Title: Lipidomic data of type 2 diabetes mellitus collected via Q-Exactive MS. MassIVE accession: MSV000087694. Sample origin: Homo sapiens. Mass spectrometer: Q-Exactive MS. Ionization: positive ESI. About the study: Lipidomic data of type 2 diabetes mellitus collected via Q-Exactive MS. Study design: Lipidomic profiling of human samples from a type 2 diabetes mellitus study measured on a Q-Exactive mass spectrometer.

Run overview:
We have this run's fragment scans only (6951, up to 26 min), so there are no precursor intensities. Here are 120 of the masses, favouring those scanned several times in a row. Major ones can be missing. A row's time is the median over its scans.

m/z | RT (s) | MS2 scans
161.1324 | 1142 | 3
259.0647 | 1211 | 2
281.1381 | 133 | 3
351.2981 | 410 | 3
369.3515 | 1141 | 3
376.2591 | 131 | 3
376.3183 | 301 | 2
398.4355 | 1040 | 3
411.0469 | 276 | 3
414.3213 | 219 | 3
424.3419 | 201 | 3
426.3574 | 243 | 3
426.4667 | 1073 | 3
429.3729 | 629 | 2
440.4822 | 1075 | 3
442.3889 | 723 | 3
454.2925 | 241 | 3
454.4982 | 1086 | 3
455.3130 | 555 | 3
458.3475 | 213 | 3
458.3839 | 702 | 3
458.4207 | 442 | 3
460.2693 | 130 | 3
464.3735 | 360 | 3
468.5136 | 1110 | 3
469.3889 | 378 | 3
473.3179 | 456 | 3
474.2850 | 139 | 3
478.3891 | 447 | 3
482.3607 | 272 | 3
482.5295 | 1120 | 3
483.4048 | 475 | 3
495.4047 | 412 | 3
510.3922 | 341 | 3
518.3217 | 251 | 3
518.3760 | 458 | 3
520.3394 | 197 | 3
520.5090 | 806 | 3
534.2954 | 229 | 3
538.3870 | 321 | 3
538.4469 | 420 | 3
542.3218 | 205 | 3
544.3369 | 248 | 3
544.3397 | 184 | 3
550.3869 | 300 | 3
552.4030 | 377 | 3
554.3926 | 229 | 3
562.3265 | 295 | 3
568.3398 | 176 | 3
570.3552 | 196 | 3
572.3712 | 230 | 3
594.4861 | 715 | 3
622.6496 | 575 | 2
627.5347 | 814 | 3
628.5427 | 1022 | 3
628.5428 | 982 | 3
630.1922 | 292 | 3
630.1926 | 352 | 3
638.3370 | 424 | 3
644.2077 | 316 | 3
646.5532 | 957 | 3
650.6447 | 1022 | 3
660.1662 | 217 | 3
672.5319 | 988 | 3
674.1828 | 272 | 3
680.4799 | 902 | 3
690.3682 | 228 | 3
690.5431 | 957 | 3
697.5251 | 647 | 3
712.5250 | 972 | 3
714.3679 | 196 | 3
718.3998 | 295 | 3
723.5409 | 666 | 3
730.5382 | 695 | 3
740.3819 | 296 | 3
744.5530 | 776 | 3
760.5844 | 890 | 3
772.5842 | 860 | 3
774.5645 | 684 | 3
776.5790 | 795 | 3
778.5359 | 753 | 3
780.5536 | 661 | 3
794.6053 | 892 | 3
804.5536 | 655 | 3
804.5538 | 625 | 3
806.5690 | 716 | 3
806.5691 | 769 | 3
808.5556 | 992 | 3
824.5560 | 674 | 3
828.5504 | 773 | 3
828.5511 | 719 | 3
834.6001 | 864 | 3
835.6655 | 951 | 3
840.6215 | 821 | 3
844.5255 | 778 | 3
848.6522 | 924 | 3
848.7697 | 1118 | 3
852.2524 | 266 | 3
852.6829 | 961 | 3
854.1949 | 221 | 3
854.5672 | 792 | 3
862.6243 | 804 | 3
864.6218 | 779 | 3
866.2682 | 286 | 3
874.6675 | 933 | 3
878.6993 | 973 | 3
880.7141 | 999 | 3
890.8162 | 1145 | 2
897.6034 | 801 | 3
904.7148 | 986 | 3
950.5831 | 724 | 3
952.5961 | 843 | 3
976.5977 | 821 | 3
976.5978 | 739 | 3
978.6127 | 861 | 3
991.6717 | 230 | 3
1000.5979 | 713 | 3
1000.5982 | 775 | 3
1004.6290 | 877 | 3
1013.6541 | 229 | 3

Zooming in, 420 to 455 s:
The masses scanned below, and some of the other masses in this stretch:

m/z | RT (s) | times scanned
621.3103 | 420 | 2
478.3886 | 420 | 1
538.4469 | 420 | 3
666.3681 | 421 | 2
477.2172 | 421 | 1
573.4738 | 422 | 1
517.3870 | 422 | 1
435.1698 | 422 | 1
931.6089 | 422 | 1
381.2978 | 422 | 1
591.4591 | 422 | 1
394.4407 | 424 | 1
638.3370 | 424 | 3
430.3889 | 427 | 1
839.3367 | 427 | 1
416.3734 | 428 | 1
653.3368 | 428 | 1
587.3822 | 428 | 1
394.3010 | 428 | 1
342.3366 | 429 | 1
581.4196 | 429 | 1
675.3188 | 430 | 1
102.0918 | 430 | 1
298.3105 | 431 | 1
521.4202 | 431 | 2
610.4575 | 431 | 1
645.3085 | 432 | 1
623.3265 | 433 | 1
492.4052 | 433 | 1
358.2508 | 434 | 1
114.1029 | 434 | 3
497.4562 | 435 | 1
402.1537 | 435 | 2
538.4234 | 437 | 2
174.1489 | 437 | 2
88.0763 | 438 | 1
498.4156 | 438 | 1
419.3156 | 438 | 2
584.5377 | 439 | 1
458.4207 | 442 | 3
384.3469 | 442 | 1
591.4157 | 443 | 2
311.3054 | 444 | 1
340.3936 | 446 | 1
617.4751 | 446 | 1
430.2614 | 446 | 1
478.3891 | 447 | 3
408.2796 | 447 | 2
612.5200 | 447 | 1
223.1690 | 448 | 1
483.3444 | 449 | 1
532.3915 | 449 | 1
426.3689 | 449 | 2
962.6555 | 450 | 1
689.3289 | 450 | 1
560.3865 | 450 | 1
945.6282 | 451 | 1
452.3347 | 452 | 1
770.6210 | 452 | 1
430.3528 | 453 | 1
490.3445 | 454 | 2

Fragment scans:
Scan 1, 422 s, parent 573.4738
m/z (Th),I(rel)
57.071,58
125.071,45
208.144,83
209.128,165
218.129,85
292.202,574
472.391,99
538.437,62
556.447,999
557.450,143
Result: C34H61N4O3+; most likely C34H57N3O3 as [M+NH4]+. No structure assigned. Estimated probability 0.82.
Chance of each structure for C34H57N3O3 [M+NH4]+: CCCCCCCCC=CCCCCCCCC(=O)Nc1cc(NC(=O)C(C)(C)C)cc(NC(=O)C(C)(C)C)c1 (in silico) (17%) | something else (83%)
Peak formulas, by exact mass: m/z 57.071 C4H9+ | m/z 125.071 C6H9N2O+ | m/z 208.144 C11H18N3O+ | m/z 209.128 C11H17N2O2+ | m/z 218.129 C12H16N3O+ | m/z 472.391 C29H50N3O2+ | m/z 538.437 C34H56N3O2+ (loss of H2O + NH3) | m/z 556.447 C34H58N3O3+ (loss of NH3)

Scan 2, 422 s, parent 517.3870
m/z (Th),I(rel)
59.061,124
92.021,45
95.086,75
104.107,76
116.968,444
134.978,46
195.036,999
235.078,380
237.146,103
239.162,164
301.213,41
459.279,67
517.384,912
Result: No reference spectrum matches. Formula: undetermined. Low-mass fragments fit 104.107 C5H14NO+, 95.086 C7H11+.

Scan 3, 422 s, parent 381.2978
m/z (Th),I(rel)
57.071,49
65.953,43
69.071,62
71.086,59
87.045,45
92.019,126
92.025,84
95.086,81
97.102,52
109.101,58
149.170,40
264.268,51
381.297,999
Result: Best ion formula, uncertain: C21H42NaO4+. This spectrum alone may not be enough to confirm it. Estimated probability 0.67.
Peak formulas, by exact mass: m/z 57.071 C4H9+ | m/z 69.071 C5H9+ | m/z 71.086 C5H11+ | m/z 87.045 C4H7O2+ | m/z 95.086 C7H11+ | m/z 97.102 C7H13+ | m/z 109.101 C8H13+ | m/z 381.297 C21H42NaO4+ (precursor)

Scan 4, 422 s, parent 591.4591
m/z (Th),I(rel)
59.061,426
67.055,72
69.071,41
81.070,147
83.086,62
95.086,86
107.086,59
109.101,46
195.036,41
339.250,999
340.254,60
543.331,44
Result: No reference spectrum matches. Formula: undetermined. Low-mass fragments fit 107.086 C8H11+, 95.086 C7H11+, 83.086 C6H11+, 81.070 C6H9+.

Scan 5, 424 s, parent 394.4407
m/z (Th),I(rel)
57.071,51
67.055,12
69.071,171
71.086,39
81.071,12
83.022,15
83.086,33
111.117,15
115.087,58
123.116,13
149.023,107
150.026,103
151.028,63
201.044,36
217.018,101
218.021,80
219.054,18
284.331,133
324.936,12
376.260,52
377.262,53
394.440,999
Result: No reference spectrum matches. Formula: undetermined. Low-mass fragments fit 149.023 C8H5O3+, 115.087 C5H11N2O+, 111.117 C8H15+, 83.086 C6H11+, 81.071 C6H9+, 71.086 C5H11+, 69.071 C5H9+, 67.055 C5H7+, 57.071 C4H9+. Often a marker: 149.023 (phthalate); isomers are possible.

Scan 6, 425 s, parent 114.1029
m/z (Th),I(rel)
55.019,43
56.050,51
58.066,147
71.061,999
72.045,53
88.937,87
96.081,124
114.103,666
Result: C5H12N3+; most likely C5H11N3 as [M+H]+. No structure assigned. Estimated probability 0.73.
Peak formulas, by exact mass: m/z 56.050 C3H6N+ (loss of C2H6N2) | m/z 58.066 C3H8N+ (loss of C2H4N2) | m/z 71.061 C3H7N2+ (loss of C2H5N) | m/z 114.103 C5H12N3+ (precursor)

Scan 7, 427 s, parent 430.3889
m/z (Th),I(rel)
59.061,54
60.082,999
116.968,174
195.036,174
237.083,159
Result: Best ion formula, uncertain: C25H52NO4+. Estimated probability 0.51.
Peak formulas, by exact mass: m/z 60.082 C3H10N+

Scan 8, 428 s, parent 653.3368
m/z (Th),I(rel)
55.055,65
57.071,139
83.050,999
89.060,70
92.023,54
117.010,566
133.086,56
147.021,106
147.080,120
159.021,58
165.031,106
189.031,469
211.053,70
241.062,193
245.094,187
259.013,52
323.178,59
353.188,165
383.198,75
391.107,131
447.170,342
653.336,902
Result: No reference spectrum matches. Formula: undetermined. Low-mass fragments fit 133.086 C6H13O3+, 89.060 C4H9O2+, 83.050 C5H7O+.

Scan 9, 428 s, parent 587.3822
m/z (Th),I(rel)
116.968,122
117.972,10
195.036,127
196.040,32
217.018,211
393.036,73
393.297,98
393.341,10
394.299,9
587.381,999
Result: Composition C35H52N2NaO4+; not identified further. This ion alone may not settle the call.

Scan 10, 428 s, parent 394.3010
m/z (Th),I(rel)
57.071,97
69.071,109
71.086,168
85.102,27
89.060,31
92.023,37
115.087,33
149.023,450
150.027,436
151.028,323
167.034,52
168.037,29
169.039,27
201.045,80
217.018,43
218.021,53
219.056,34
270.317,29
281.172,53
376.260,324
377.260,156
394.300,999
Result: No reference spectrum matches. Formula: undetermined. Low-mass fragments fit 115.087 C5H11N2O+, 89.060 C4H9O2+, 85.102 C6H13+, 71.086 C5H11+, 69.071 C5H9+.

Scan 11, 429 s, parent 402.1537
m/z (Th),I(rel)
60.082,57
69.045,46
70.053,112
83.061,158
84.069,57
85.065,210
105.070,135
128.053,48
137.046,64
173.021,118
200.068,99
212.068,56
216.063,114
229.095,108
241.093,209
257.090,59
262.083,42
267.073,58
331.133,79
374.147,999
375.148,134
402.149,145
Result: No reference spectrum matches. Formula: undetermined. Low-mass fragments fit 105.070 C8H9+, 85.065 C5H9O+, 83.061 C4H7N2+, 60.082 C3H10N+.

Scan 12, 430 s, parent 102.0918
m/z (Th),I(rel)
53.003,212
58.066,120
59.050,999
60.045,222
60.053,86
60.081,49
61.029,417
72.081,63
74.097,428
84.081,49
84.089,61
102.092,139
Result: Best ion formula, uncertain: C5H12NO+. Estimated probability 0.90.
Peak formulas, by exact mass: m/z 58.066 C3H8N+ (loss of C2H4O) | m/z 59.050 C3H7O+ (loss of C2H5N) | m/z 60.045 C2H6NO+ (loss of C3H6) | m/z 60.081 C3H10N+ (loss of C2H2O) | m/z 72.081 C4H10N+ (loss of CH2O) | m/z 74.097 C4H12N+ (loss of CO) | m/z 84.081 C5H10N+ (loss of H2O) | m/z 102.092 C5H12NO+ (precursor)

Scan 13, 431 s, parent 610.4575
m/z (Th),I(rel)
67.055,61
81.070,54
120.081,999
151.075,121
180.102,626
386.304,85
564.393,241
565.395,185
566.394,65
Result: Best ion formula, uncertain: C37H60N3O4+. Estimated probability 0.57.
Peak formulas, by exact mass: m/z 67.055 C5H7+ | m/z 81.070 C6H9+ | m/z 120.081 C8H10N+ | m/z 151.075 C9H11O2+ | m/z 180.102 C10H14NO2+ | m/z 564.393 C35H52N2O4+•

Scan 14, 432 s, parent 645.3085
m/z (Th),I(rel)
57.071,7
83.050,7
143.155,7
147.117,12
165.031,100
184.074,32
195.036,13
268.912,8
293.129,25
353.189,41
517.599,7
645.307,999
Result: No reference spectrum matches. Formula: undetermined. Low-mass fragments fit 147.117 C11H15+, 83.050 C5H7O+, 57.071 C4H9+.

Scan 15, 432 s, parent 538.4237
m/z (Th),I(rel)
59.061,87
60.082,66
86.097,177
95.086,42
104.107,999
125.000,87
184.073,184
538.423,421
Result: C28H61NO6P+; most likely C28H60NO6P as [M+H]+. No structure assigned. Estimated probability 0.86.
Peak formulas, by exact mass: m/z 60.082 C3H10N+ | m/z 86.097 C5H12N+ | m/z 95.086 C7H11+ | m/z 104.107 C5H14NO+ | m/z 125.000 C2H6O4P+ | m/z 184.073 C5H15NO4P+ | m/z 538.423 C28H61NO6P+ (precursor)

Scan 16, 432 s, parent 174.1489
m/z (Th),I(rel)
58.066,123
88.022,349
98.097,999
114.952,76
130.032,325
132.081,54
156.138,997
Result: Composition C9H20NO2+; not identified further. Estimated probability 1.00.
Peak formulas, by exact mass: m/z 58.066 C3H8N+ | m/z 98.097 C6H12N+ (loss of C3H8O2) | m/z 156.138 C9H18NO+ (loss of H2O)

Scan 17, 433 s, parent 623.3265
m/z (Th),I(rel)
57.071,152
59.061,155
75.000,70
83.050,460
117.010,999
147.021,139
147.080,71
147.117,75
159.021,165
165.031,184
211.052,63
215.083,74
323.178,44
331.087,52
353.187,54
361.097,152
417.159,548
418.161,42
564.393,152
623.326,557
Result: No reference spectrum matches. Formula: undetermined. Low-mass fragments fit 147.117 C11H15+, 83.050 C5H7O+.

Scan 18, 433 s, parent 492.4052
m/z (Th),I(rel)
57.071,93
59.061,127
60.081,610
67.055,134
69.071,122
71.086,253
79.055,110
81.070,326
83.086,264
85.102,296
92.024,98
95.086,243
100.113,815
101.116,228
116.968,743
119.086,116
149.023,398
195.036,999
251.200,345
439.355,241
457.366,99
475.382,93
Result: Best ion formula, uncertain: C30H54NO4+. This spectrum alone may not be enough to confirm it. Estimated probability 0.62.
Peak formulas, by exact mass: m/z 57.071 C4H9+ | m/z 67.055 C5H7+ | m/z 69.071 C5H9+ | m/z 71.086 C5H11+ | m/z 79.055 C6H7+ | m/z 81.070 C6H9+ | m/z 83.086 C6H11+ | m/z 85.102 C6H13+ | m/z 95.086 C7H11+ | m/z 119.086 C9H11+ | m/z 149.023 C8H5O3+

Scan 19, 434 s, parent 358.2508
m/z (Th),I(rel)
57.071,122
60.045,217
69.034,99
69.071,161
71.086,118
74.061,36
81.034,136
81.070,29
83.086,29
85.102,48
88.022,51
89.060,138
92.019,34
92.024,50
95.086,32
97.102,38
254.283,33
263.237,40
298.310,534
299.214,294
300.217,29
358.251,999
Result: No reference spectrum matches. Formula: undetermined. Low-mass fragments fit 97.102 C7H13+, 95.086 C7H11+, 89.060 C4H9O2+, 85.102 C6H13+, 83.086 C6H11+, 81.070 C6H9+, 81.034 C5H5O+, 74.061 C3H8NO+, 71.086 C5H11+, 69.071 C5H9+, 69.034 C4H5O+, 57.071 C4H9+. Often a marker: 89.060 (polyethylene glycol unit); isomers are possible.

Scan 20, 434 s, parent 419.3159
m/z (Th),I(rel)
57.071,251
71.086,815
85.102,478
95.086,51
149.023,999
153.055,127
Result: C26H43O4+; most likely C26H42O4 as [M+H]+. No structure assigned. Estimated probability 0.97. Class: Benzene and substituted derivatives.
Peak formulas, by exact mass: m/z 57.071 C4H9+ | m/z 71.086 C5H11+ | m/z 85.102 C6H13+ | m/z 95.086 C7H11+ | m/z 149.023 C8H5O3+ | m/z 153.055 C8H9O3+

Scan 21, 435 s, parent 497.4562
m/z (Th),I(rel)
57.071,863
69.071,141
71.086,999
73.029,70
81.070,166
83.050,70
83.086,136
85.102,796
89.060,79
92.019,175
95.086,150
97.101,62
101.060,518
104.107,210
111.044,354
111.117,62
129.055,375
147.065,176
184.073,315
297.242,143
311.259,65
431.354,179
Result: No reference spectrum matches. Formula: undetermined. Low-mass fragments fit 129.055 C6H9O3+, 111.117 C8H15+, 111.044 C6H7O2+, 104.107 C5H14NO+, 101.060 C5H9O2+, 97.101 C7H13+, 95.086 C7H11+, 89.060 C4H9O2+, 85.102 C6H13+, 83.086 C6H11+, 83.050 C5H7O+, 81.070 C6H9+, 73.029 C3H5O2+, 71.086 C5H11+, 69.071 C5H9+. Often a marker: 104.107 (choline); isomers are possible.

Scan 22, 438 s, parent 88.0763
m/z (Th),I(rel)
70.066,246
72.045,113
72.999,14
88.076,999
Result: C4H10NO+; most likely C4H9NO as [M+H]+. No structure assigned. Estimated probability 0.83.
Peak formulas, by exact mass: m/z 70.066 C4H8N+ (loss of H2O) | m/z 72.045 C3H6NO+ (loss of CH4) | m/z 88.076 C4H10NO+ (precursor)

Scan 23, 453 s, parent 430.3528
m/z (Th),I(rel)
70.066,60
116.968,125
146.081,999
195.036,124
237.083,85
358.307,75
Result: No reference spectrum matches. Formula candidates: C24H48NO5+, score 0.83. If C24H48NO5+: fragment formulas: 146.081 C6H12NO3+, 70.066 C4H8N+.

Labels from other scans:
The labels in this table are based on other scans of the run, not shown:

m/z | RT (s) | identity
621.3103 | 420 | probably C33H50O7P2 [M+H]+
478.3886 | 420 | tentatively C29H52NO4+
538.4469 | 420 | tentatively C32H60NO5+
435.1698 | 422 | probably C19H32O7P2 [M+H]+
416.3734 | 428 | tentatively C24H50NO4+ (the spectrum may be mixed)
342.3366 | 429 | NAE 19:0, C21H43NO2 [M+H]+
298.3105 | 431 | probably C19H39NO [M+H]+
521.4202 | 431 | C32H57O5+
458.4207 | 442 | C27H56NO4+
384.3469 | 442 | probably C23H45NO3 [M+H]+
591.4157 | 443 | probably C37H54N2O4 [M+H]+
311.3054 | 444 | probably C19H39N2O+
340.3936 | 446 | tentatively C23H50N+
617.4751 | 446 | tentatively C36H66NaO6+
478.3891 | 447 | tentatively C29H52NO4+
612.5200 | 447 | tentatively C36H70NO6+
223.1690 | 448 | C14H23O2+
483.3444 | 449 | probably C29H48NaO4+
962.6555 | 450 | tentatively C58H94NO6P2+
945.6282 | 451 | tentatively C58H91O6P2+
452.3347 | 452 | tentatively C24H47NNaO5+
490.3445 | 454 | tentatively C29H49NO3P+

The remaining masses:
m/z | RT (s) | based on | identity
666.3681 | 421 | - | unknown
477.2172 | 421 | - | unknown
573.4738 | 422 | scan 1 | probably C34H57N3O3 [M+NH4]+
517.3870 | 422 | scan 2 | unknown
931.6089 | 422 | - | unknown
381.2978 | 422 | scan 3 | tentatively C21H42NaO4+
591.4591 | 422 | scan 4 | unknown
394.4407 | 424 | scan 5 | unknown
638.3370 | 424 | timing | probably [M+NH4]+ of the molecule that gives 621.3103 (C33H50O7P2)
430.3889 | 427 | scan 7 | tentatively C25H52NO4+
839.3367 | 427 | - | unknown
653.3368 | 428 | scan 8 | unknown
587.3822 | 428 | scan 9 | probably C35H52N2NaO4+
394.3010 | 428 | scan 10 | unknown
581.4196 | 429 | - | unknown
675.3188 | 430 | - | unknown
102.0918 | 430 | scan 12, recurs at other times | tentatively C5H12NO+ (perhaps background, or a peak's tail)
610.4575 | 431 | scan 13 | tentatively C37H60N3O4+
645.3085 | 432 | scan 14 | unknown
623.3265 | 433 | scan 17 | unknown
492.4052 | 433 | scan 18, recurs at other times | tentatively C30H54NO4+ (perhaps background, or a peak's tail)
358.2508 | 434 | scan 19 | unknown
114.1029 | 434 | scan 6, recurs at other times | probably C5H11N3 [M+H]+ (perhaps background, or a peak's tail)
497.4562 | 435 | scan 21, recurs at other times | unknown (perhaps background, or a peak's tail)
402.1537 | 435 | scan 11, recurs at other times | unknown (perhaps background, or a peak's tail)
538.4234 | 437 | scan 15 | probably C28H60NO6P [M+H]+
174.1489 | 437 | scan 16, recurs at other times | C9H20NO2+ (perhaps background, or a peak's tail)
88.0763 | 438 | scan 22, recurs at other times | probably C4H9NO [M+H]+ (perhaps background, or a peak's tail)
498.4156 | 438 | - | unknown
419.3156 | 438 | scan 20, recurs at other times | probably C26H42O4 [M+H]+ (perhaps background, or a peak's tail)
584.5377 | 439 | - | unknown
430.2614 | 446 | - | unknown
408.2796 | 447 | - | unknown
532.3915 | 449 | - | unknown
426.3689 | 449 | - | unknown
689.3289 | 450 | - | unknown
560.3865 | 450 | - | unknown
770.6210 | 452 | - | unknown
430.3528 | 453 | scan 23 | unknown

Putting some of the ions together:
- At 420 s, 2 masses probably come from one molecule, C33H50O7P2: 621.3103 [M+H]+ and 638.3370 [M+NH4]+.